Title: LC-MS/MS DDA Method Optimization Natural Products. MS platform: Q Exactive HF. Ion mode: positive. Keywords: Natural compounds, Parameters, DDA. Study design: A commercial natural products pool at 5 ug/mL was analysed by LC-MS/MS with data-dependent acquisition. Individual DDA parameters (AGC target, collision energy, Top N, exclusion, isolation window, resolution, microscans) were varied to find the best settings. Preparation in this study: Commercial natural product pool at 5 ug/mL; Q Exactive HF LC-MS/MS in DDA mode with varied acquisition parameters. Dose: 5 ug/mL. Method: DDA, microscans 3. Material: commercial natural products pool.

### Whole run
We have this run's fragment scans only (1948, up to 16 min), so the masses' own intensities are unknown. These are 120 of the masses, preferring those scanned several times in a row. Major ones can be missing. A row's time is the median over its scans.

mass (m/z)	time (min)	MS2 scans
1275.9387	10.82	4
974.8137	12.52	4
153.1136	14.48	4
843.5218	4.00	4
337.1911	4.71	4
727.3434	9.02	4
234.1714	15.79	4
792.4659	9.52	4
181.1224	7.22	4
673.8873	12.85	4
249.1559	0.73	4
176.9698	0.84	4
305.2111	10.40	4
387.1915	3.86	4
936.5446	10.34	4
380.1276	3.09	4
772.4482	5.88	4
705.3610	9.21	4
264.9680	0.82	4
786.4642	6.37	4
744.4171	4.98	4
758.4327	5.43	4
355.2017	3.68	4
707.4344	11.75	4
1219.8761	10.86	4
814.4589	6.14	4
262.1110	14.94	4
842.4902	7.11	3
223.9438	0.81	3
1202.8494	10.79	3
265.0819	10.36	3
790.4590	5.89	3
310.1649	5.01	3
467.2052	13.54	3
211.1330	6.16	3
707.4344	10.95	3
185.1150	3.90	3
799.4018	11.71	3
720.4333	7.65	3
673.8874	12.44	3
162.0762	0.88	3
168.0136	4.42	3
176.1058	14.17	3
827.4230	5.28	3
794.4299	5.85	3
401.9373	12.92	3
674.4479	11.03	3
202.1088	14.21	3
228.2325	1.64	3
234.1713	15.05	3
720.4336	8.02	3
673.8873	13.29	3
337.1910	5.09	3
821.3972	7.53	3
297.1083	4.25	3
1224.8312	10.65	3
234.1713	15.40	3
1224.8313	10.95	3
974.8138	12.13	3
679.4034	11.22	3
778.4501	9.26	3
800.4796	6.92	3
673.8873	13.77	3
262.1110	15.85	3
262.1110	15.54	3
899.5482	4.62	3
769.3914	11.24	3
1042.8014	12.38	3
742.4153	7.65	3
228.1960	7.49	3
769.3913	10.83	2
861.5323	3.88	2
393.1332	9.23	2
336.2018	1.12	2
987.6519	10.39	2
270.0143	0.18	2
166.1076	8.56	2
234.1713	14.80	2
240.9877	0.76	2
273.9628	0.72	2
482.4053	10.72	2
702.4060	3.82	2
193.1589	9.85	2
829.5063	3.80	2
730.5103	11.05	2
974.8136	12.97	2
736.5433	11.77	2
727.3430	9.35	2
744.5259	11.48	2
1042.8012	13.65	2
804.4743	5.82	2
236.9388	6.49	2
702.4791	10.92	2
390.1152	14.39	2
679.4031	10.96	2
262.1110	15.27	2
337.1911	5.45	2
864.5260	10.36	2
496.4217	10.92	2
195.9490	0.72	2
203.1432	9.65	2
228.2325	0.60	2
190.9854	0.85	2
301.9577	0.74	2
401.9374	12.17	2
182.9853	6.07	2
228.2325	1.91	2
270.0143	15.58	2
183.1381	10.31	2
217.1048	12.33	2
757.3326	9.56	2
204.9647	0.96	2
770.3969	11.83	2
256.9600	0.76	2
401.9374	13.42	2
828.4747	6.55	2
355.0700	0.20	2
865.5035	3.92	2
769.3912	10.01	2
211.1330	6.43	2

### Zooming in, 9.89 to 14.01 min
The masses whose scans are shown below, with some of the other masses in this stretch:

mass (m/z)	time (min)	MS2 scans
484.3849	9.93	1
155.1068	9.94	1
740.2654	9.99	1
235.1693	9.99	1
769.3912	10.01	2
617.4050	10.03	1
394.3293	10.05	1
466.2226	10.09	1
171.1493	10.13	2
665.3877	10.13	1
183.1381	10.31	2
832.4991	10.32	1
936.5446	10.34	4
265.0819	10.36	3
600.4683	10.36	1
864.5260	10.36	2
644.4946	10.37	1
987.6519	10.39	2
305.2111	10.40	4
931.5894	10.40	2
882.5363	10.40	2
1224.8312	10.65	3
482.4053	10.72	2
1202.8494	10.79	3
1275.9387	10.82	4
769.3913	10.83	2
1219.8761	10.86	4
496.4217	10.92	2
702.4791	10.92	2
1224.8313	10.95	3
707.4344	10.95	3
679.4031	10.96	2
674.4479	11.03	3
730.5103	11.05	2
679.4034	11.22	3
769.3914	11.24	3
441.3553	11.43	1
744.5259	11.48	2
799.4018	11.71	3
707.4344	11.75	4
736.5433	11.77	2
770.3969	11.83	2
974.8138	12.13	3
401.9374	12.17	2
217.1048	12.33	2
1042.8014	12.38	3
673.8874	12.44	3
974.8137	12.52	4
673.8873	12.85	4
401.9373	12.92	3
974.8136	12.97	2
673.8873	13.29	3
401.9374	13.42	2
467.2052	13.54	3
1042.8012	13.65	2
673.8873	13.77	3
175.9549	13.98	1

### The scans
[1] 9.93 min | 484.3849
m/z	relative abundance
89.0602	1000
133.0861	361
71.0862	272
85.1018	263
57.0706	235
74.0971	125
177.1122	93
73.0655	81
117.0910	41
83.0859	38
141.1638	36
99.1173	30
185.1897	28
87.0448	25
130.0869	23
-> [M+NH4]+ of C24H50O8; a weak lead is CCCCCCCCCCOCCOCCOCCOCCOCCOCCOCCO or something close to it. Class: Organooxygen compounds.
Peaks: 57.0706 C4H9+ | 71.0862 C5H11+ | 73.0655 C4H9O+ | 85.1018 C6H13+ | 89.0602 C4H9O2+ | 117.0910 C6H13O2+ | 133.0861 C6H13O3+ | 177.1122 C8H17O4+

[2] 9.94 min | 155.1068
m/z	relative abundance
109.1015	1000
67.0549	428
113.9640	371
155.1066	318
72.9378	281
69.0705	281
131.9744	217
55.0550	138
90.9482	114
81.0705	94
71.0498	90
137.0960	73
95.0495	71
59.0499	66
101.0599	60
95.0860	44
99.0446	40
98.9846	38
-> Likely formula C9H14O2 ([M+H]+, ion C9H15O2+).
Peaks: 55.0550 C4H7+ | 59.0499 C3H7O+ loss of C6H8O | 67.0549 C5H7+ loss of C4H8O2 | 69.0705 C5H9+ loss of C4H6O2 | 71.0498 C4H7O+ loss of C5H8O | 81.0705 C6H9+ loss of C3H6O2 | 95.0495 C6H7O+ loss of C3H8O | 95.0860 C7H11+ loss of C2H4O2 | 99.0446 C5H7O2+ loss of C4H8 | 101.0599 C5H9O2+ loss of C4H6 | 109.1015 C8H13+ loss of CH2O2 | 137.0960 C9H13O+ loss of H2O | 155.1066 C9H15O2+ (precursor)

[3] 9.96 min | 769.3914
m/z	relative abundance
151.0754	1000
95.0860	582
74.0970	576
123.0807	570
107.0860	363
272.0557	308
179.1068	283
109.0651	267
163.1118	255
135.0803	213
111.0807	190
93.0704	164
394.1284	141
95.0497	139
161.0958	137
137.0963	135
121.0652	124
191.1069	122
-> Likely formula C41H56N2O12 ([M+H]+, ion C41H57N2O12+).
Candidates for C41H56N2O12 [M+H]+, with the chance of each: CCN(CC)C(=O)COc1cc2c(O)c3c(O)c(C)c4c(c13)C(=O)C(C)(OC=CC(OC)C(C)C(O)C(C)C(O)C(C)C(O)C(C)C=CC=C(C)C(=O)N2)O4: 29% | CCCNCc1c2c(O)c3c(O)c(C)c4c(c3c1O)C(=O)C(C)(OC=CC(OC)C(C)C(OC(C)=O)C(C)C(O)C(C)C(O)C(C)C=CC=C(C)C(=O)N2)O4: 7% | not listed: 64%
Peaks: 74.0970 C4H12N+ | 93.0704 C7H9+ | 95.0497 C6H7O+ | 95.0860 C7H11+ | 107.0860 C8H11+ | 109.0651 C7H9O+ | 111.0807 C7H11O+ | 121.0652 C8H9O+ | 123.0807 C8H11O+ | 135.0803 C9H11O+ | 137.0963 C9H13O+ | 151.0754 C9H11O2+ | 161.0958 C11H13O+ | 163.1118 C11H15O+ | 179.1068 C11H15O2+ | 191.1069 C12H15O2+ | 272.0557 C14H10NO5+ | 394.1284 C22H20NO6+

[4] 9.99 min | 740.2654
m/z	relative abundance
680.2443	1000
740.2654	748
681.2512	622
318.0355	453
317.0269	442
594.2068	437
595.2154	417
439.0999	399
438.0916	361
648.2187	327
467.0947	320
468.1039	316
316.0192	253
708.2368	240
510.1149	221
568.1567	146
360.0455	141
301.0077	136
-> Mass differences fit C2H4O2 to 680.2443, C6H10O4 to 594.2068.

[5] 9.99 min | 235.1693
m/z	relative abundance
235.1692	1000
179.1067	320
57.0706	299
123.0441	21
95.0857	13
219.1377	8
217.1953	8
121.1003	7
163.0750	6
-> [M+H]+ of C15H22O2; best candidate, uncertain: 3,5-Ditert-butyl-4-hydroxybenzaldehyde, CC(C)(C)c1cc(C=O)cc(C(C)(C)C)c1O.
Candidates for C15H22O2 [M+H]+, with the chance of each: 3,5-Ditert-butyl-4-hydroxybenzaldehyde, CC(C)(C)c1cc(C=O)cc(C(C)(C)C)c1O: 59% | 3,5-Di-tert-butylsalicylaldehyde, CC(C)(C)c1cc(C=O)c(O)c(C(C)(C)C)c1: 6% | not listed: 35%
Peaks: 57.0706 C4H9+ | 95.0857 C7H11+ | 123.0441 C7H7O2+ | 179.1067 C11H15O2+ loss of C4H8 | 235.1692 C15H23O2+ (precursor)

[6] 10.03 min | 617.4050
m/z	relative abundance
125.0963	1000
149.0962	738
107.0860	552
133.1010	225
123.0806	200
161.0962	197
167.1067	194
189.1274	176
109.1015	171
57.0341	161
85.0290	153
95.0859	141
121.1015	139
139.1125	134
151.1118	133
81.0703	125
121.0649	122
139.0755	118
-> Tentative composition C36H57O8+.
Peaks: 57.0341 C3H5O+ | 81.0703 C6H9+ | 85.0290 C4H5O2+ | 95.0859 C7H11+ | 107.0860 C8H11+ | 109.1015 C8H13+ | 121.0649 C8H9O+ | 121.1015 C9H13+ | 123.0806 C8H11O+ | 125.0963 C8H13O+ | 133.1010 C10H13+ | 139.0755 C8H11O2+ | 139.1125 C9H15O+ | 149.0962 C10H13O+ | 151.1118 C10H15O+ | 161.0962 C11H13O+ | 167.1067 C10H15O2+ | 189.1274 C13H17O+

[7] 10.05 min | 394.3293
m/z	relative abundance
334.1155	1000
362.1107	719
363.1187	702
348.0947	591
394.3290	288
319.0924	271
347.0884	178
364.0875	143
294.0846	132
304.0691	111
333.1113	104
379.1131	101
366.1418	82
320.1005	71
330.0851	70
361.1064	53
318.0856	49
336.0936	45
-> Composition C22H45NNaO3+; not identified further. This ion alone may not settle the call. Much of the strong signal is not assigned to this ion.

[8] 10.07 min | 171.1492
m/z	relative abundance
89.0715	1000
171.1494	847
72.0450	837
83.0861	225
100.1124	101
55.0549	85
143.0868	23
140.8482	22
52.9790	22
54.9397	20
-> Likely formula C9H18N2O ([M+H]+, ion C9H19N2O+).
Candidates for C9H18N2O [M+H]+, with the chance of each: 3-Cyclohexyl-1,1-dimethylurea, CN(C)C(=O)NC1CCCCC1: 15% | not listed: 85%
Peaks: 55.0549 C4H7+ | 72.0450 C3H6NO+ loss of C6H13N | 83.0861 C6H11+ loss of C3H8N2O | 89.0715 C3H9N2O+ loss of C6H10 | 100.1124 C6H14N+ loss of C3H5NO | 171.1494 C9H19N2O+ (precursor)

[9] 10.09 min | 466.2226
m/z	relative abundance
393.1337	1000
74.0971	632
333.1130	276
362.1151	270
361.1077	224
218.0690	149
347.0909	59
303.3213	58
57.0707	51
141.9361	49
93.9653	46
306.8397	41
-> Likely formula C27H31NO6 ([M+H]+, ion C27H32NO6+).
Peaks: 57.0707 C4H9+ | 74.0971 C4H12N+ | 333.1130 C21H17O4+ | 362.1151 C22H18O5+• | 393.1337 C23H21O6+ loss of C4H11N

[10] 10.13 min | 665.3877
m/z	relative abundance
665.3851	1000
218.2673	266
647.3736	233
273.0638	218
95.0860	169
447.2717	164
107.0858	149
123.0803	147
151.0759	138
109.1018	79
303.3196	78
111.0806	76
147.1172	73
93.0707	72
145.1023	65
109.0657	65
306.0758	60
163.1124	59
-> Likely formula C34H58O11 ([M+Na]+, ion C34H58NaO11+).
Candidates for C34H58O11 [M+Na]+, with the chance of each: 3-O-Demethylmonensin B, CC1CC(C)C(O)(CO)OC1C1CC(C)C(C2(C)CCC(C3(C)CCC4(CC(O)C(C)C(C(C)C(O)C(C)C(=O)O)O4)O3)O2)O1: 7% | 2-Demethylmonensin B, COC(CC(=O)O)C(C)C1OC2(CCC(C)(C3CCC(C)(C4OC(C5OC(O)(CO)C(C)CC5C)CC4C)O3)O2)CC(O)C1C: 3% | not listed: 90%
Peaks: 93.0707 C7H9+ | 95.0860 C7H11+ | 107.0858 C8H11+ | 109.0657 C7H9O+ | 109.1018 C8H13+ | 111.0806 C7H11O+ | 123.0803 C8H11O+ | 145.1023 C11H13+ | 147.1172 C11H15+ | 151.0759 C9H11O2+ | 163.1124 C11H15O+ | 447.2717 C24H40NaO6+ | 665.3851 C34H58NaO11+ (precursor)

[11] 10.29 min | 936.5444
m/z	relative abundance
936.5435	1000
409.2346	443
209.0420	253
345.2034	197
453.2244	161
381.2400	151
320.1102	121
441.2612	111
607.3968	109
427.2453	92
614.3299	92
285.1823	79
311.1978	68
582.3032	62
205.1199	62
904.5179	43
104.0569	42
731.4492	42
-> [M+Na]+ of C51H79NO13, probably Rapamycin, COC1CC2CCC(C)C(O)(O2)C(=O)C(=O)N2CCCCC2C(=O)OC(C(C)CC2CCC(O)C(OC)C2)CC(=O)C(C)C=C(C)C(O)C(OC)C(=O)C(C)CC(C)C=CC=CC=C1C. Class: Peptidomimetics.
Candidates for C51H79NO13 [M+Na]+, with the chance of each: Rapamycin, COC1CC2CCC(C)C(O)(O2)C(=O)C(=O)N2CCCCC2C(=O)OC(C(C)CC2CCC(O)C(OC)C2)CC(=O)C(C)C=C(C)C(O)C(OC)C(=O)C(C)CC(C)C=CC=CC=C1C: 71% | COC1CC2CCC(C)C(OC)(O2)C(=O)C(=O)N2CCCCC2C(=O)OC(C(C)CC2CCC(O)C(OC)C2)CC(=O)C(C)C=C(C)C(O)C(OC)C(=O)C(C)CCC=CC=CC=C1C: 4% | COC1CC2CCC(C)C(O)(O2)C(=O)C(=O)N2CCCCC2C(=O)OC(C(C)CC2CCC(O)C(CO)C2)CC(=O)C(C)=CC(C)C(O)C(OC)C(=O)C(C)CC(C)C=CC=CC=C1C: 3% | not listed: 22%
Peaks: 205.1199 C11H18NaO2+ | 209.0420 C8H10NaO5+ | 285.1823 C17H26NaO2+ | 311.1978 C19H28NaO2+ | 320.1102 C14H19NNaO6+ | 345.2034 C19H30NaO4+ | 381.2400 C23H34NaO3+ | 409.2346 C24H34NaO4+ | 427.2453 C24H36NaO5+ | 441.2612 C25H38NaO5+ | 453.2244 C25H34NaO6+ | 582.3032 C31H45NNaO8+ | 607.3968 C36H56NaO6+ | 614.3299 C32H49NNaO9+ | 731.4492 C43H64NaO8+ | 904.5179 C50H75NNaO12+ loss of CH4O | 936.5435 C51H79NNaO13+ (precursor)

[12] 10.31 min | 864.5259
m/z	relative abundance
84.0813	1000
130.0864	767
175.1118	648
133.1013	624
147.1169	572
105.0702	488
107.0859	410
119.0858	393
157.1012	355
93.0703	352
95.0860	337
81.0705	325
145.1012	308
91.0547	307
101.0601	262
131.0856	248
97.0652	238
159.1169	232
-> Tentative composition C50H74NO11+.
Candidates for C50H77NO13 [M+H-2H2O]+, with the chance of each: COC1CC(CC(C)C2CC(=O)C(C)C=C(C)C(O)C(OC)C(=O)C(C)CC(C)C=CC=CC=C(C)C(O)CC3CCC(C)C(O)(O3)C(=O)C(=O)N3CCCCC3C(=O)O2)CCC1O: 17% | 41-O-demethylrapamycin, COC1CC2CCC(C)C(O)(O2)C(=O)C(=O)N2CCCCC2C(=O)OC(C(C)CC2CCC(O)C(O)C2)CC(=O)C(C)C=C(C)C(O)C(OC)C(=O)C(C)CC(C)C=CC=CC=C1C: 3% | not listed: 80%
Peaks: 81.0705 C6H9+ | 84.0813 C5H10N+ | 91.0547 C7H7+ | 93.0703 C7H9+ | 95.0860 C7H11+ | 97.0652 C6H9O+ | 101.0601 C5H9O2+ | 105.0702 C8H9+ | 107.0859 C8H11+ | 119.0858 C9H11+ | 130.0864 C6H12NO2+ | 131.0856 C10H11+ | 133.1013 C10H13+ | 145.1012 C11H13+ | 147.1169 C11H15+ | 157.1012 C12H13+ | 159.1169 C12H15+ | 175.1118 C12H15O+

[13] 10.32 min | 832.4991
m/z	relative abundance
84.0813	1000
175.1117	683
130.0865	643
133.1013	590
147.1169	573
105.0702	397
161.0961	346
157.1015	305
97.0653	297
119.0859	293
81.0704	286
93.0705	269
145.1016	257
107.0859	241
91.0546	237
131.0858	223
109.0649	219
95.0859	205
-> Low-mass fragments fit 161.0961 C11H13O+, 157.1015 C12H13+, 147.1169 C11H15+, 145.1016 C11H13+, 133.1013 C10H13+, 131.0858 C10H11+, 130.0865 C6H12NO2+, 119.0859 C9H11+, 109.0649 C7H9O+, 107.0859 C8H11+, 105.0702 C8H9+, 97.0653 C6H9O+, 95.0859 C7H11+, 93.0705 C7H9+, 91.0546 C7H7+, 84.0813 C5H10N+, 81.0704 C6H9+. Often a marker: 91.0546 (benzyl or tropylium), 84.0813 (lysine or pipecolate immonium); isomers are possible.

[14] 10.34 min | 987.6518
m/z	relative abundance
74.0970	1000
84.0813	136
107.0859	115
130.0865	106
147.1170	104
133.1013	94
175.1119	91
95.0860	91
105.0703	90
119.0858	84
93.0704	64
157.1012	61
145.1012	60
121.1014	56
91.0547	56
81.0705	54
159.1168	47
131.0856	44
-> [M+NH4]+ of C55H87NO13; a weak lead is CCOC1CCC(CC(C)C2CC(=O)C(C)C=C(C)C(OCC)C(OC)C(=O)C(C)CC(C)C=CC=CC=C(C)C(OC)CC3CCC(C)C(O)(O3)C(=O)C(=O)N3CCCCC3C(=O)O2)CC1OC or something close to it.
Candidates for C55H87NO13 [M+NH4]+, with the chance of each: CCCCOC1CCC(CC(C)C2CC(=O)C(C)C=C(C)C(O)C(OC)C(=O)C(C)CC(C)C=CC=CC=C(C)C(OC)CC3CCC(C)C(O)(O3)C(=O)C(=O)N3CCCCC3C(=O)O2)CC1OC: 6% | CCOC1CCC(CC(C)C2CC(=O)C(C)C=C(C)C(OCC)C(OC)C(=O)C(C)CC(C)C=CC=CC=C(C)C(OC)CC3CCC(C)C(O)(O3)C(=O)C(=O)N3CCCCC3C(=O)O2)CC1OC: 6% | C=C1C(C)CC(C)C=CC=CC=C(C)C(OC)CC2CCC(C)C(O)(O2)C(=O)C(=O)N2CCCCC2C(=O)OC(C(C)CC2CCC(OCCOC)C(OC)C2)CC(=O)C(C)C=C(C)C(O)C1OC: 5% | CCCOC1CCC(CC(C)C2CC(=O)C(C)C=C(C)C(OC)C(OC)C(=O)C(C)CC(C)C=CC=CC=C(C)C(OC)CC3CCC(C)C(O)(O3)C(=O)C(=O)N3CCCCC3C(=O)O2)CC1OC: 4% | not listed: 79%
Peaks: 74.0970 C4H12N+ | 81.0705 C6H9+ | 84.0813 C5H10N+ | 91.0547 C7H7+ | 93.0704 C7H9+ | 95.0860 C7H11+ | 105.0703 C8H9+ | 107.0859 C8H11+ | 119.0858 C9H11+ | 121.1014 C9H13+ | 130.0865 C6H12NO2+ | 131.0856 C10H11+ | 133.1013 C10H13+ | 145.1012 C11H13+ | 147.1170 C11H15+ | 157.1012 C12H13+ | 159.1168 C12H15+ | 175.1119 C12H15O+

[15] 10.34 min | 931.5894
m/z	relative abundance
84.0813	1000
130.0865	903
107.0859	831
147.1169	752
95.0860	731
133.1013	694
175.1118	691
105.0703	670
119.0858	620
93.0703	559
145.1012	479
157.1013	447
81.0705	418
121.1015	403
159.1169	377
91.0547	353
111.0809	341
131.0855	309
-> Appears at about the same time as scan 11, and the two masses fit one molecule, C51H79NO13, as [M+Na]+ there and [M+NH4]+ here. [M+NH4]+ of C51H79NO13, probably Rapamycin, COC1CC2CCC(C)C(O)(O2)C(=O)C(=O)N2CCCCC2C(=O)OC(C(C)CC2CCC(O)C(OC)C2)CC(=O)C(C)C=C(C)C(O)C(OC)C(=O)C(C)CC(C)C=CC=CC=C1C. Class: Peptidomimetics.
Candidates for C51H79NO13 [M+NH4]+, with the chance of each: Rapamycin, COC1CC2CCC(C)C(O)(O2)C(=O)C(=O)N2CCCCC2C(=O)OC(C(C)CC2CCC(O)C(OC)C2)CC(=O)C(C)C=C(C)C(O)C(OC)C(=O)C(C)CC(C)C=CC=CC=C1C: 78% | Seco Rapamycin, COC(CC1CCC(C)C(O)(C(=O)C(=O)N2CCCCC2C(=O)O)O1)C(C)=CC=CC=CC(C)CC(C)C(=O)C(OC)C(O)C(C)=CC(C)C(=O)C=CC(C)CC1CCC(O)C(OC)C1: 4% | not listed: 18%
Peaks: 81.0705 C6H9+ | 84.0813 C5H10N+ tetrahydropyridinium (piperidine type) | 91.0547 C7H7+ | 93.0703 C7H9+ | 95.0860 C7H11+ | 105.0703 C8H9+ | 107.0859 C8H11+ | 111.0809 C7H11O+ | 119.0858 C9H11+ | 121.1015 C9H13+ | 130.0865 C6H12NO2+ | 131.0855 C10H11+ | 133.1013 C10H13+ | 145.1012 C11H13+ | 147.1169 C11H15+ | 157.1013 C12H13+ | 159.1169 C12H15+ | 175.1118 C12H15O+

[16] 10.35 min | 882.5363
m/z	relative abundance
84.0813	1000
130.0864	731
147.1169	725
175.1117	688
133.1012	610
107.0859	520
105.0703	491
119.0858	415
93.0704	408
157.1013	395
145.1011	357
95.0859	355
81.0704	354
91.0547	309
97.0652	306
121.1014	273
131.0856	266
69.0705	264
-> Tentative composition C50H76NO12+.
Candidates, with the chance of each: COC1CC(CC(C)C2CC(=O)C(C)=CC(C)C(O)C(OC)C(=O)C(C)CC(C)C=CC=CC=C(C)C(O)CC3CCC(C)C(O)(O3)C(=O)C(=O)N3CCCCC3C(=O)O2)CCC1O as [M+H-H2O]+: 18% | COC1CC(CC(C)C2CC(=O)C(C)C=C(C)C(O)C(OC)C(=O)C(C)CC(C)C=CC=CC=C(C)C=CC3CCC(C)C(O)(O3)C(=O)C(=O)N3CCCCC3C(=O)O2)CCC1O as [M+H]+: 5% | 41-O-demethylrapamycin, COC1CC2CCC(C)C(O)(O2)C(=O)C(=O)N2CCCCC2C(=O)OC(C(C)CC2CCC(O)C(O)C2)CC(=O)C(C)C=C(C)C(O)C(OC)C(=O)C(C)CC(C)C=CC=CC=C1C as [M+H-H2O]+: 3% | not listed: 74%
Peaks: 69.0705 C5H9+ | 81.0704 C6H9+ | 84.0813 C5H10N+ | 91.0547 C7H7+ | 93.0704 C7H9+ | 95.0859 C7H11+ | 97.0652 C6H9O+ | 105.0703 C8H9+ | 107.0859 C8H11+ | 119.0858 C9H11+ | 121.1014 C9H13+ | 130.0864 C6H12NO2+ | 131.0856 C10H11+ | 133.1012 C10H13+ | 145.1011 C11H13+ | 147.1169 C11H15+ | 157.1013 C12H13+ | 175.1117 C12H15O+

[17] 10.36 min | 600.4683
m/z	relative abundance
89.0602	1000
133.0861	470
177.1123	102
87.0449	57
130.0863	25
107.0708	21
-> [M+NH4]+ of C30H62O10; probably Polidocanol, CCCCCCCCCCCCOCCOCCOCCOCCOCCOCCOCCOCCOCCO or a near isomer. Class: Organooxygen compounds.
Peaks: 87.0449 C4H7O2+ | 89.0602 C4H9O2+ | 133.0861 C6H13O3+ | 177.1123 C8H17O4+

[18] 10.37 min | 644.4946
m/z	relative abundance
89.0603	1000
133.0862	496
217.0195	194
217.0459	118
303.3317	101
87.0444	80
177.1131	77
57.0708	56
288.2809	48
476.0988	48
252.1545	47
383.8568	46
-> [M+NH4]+ of C32H66O11; a weak lead is CCCCCCCCCCCCOCCOCCOCCOCCOCCOCCOCCOCCOCCOCCO or something close to it. Class: Organooxygen compounds.
Peaks: 57.0708 C4H9+ | 87.0444 C4H7O2+ | 89.0603 C4H9O2+ | 133.0862 C6H13O3+ | 177.1131 C8H17O4+

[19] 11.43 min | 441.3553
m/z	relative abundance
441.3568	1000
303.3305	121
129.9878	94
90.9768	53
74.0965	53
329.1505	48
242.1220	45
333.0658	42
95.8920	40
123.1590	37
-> Composition C24H50NaO5+; not identified further. This ion alone may not settle the call.

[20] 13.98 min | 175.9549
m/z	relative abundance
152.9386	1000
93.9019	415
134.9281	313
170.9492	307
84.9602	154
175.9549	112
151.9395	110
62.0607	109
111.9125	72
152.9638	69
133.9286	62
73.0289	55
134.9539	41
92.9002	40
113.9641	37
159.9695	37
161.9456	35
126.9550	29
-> Likely inorganic or metal-containing ion.

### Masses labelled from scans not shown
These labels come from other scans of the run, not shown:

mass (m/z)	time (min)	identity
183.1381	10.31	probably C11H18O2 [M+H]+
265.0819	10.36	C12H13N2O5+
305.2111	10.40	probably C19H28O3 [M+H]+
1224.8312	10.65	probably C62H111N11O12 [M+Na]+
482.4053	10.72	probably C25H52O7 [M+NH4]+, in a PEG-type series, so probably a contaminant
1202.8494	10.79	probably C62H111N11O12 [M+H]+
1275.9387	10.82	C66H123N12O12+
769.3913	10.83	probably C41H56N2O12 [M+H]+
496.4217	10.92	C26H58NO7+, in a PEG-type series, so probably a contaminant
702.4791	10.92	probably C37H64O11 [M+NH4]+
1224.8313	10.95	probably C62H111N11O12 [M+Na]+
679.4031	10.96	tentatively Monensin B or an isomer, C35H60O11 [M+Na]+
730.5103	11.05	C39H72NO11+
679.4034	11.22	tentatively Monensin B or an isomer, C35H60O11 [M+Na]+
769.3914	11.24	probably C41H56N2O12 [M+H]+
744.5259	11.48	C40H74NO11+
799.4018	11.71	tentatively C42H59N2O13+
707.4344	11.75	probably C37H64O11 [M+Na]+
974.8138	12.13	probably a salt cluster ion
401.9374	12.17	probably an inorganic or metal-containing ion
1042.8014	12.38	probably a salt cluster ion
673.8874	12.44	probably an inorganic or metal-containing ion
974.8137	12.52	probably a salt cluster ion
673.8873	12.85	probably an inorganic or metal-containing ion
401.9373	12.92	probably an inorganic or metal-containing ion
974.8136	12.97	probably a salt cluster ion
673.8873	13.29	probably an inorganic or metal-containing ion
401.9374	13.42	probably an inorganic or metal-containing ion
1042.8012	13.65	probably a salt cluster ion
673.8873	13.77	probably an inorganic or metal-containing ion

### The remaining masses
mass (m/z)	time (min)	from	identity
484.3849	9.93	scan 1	tentatively CCCCCCCCCCOCCOCCOCCOCCOCCOCCOCCO or an isomer, C24H50O8 [M+NH4]+, usually a lab contaminant
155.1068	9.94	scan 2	probably C9H14O2 [M+H]+
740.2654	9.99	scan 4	unlabelled
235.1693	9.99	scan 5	tentatively 3,5-Ditert-butyl-4-hydroxybenzaldehyde, C15H22O2 [M+H]+, usually a lab contaminant
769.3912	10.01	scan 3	probably C41H56N2O12 [M+H]+
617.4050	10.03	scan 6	tentatively C36H57O8+
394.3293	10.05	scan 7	probably C22H45NNaO3+ (the spectrum may be mixed)
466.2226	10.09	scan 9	probably C27H31NO6 [M+H]+
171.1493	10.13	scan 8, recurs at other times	probably C9H18N2O [M+H]+ (perhaps background, or a peak's tail)
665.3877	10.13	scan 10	probably C34H58O11 [M+Na]+
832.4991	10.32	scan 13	unlabelled
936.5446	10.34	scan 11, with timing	probably [M+Na]+ of the molecule that gives 931.5894 (likely Rapamycin)
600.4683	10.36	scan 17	likely Polidocanol or an isomer, C30H62O10 [M+NH4]+, usually a lab contaminant
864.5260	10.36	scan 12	tentatively C50H74NO11+
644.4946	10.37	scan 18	tentatively CCCCCCCCCCCCOCCOCCOCCOCCOCCOCCOCCOCCOCCOCCO or an isomer, C32H66O11 [M+NH4]+, usually a lab contaminant
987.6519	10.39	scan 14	tentatively CCOC1CCC(CC(C)C2CC(=O)C(C)C=C(C)C(OCC)C(OC)C(=O)C(C)CC(C)C=CC=CC=C(C)C(OC)CC3CCC(C)C(O)(O3)C(=O)C(=O)N3CCCCC3C(=O)O2)CC1OC or an isomer, C55H87NO13 [M+NH4]+
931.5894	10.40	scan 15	likely Rapamycin, C51H79NO13 [M+NH4]+
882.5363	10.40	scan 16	tentatively C50H76NO12+
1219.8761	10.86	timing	probably [M+NH4]+ of the molecule that gives 1202.8494 (C62H111N11O12)
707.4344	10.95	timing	probably [M+Na]+ of the molecule that gives 702.4791 (C37H64O11)
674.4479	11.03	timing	probably [M+NH4]+ of the molecule that gives 679.4031 (tentatively Monensin B or an isomer)
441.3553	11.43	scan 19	probably C24H50NaO5+
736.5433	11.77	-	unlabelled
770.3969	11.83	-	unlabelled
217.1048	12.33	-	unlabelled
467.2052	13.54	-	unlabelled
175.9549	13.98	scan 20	probably an inorganic or metal-containing ion

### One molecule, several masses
- At 10.40 min, 2 masses probably come from one molecule, likely Rapamycin (C51H79NO13): 931.5894 [M+NH4]+ and 936.5446 [M+Na]+.
- At 10.79 min, 2 masses probably come from one molecule, C62H111N11O12: 1202.8494 [M+H]+ and 1219.8761 [M+NH4]+.
- At 10.92 min, 2 masses probably come from one molecule, C37H64O11: 702.4791 [M+NH4]+ and 707.4344 [M+Na]+.
- At 10.96 min, 2 masses probably come from one molecule, tentatively Monensin B or an isomer (C35H60O11): 679.4031 [M+Na]+ and 674.4479 [M+NH4]+.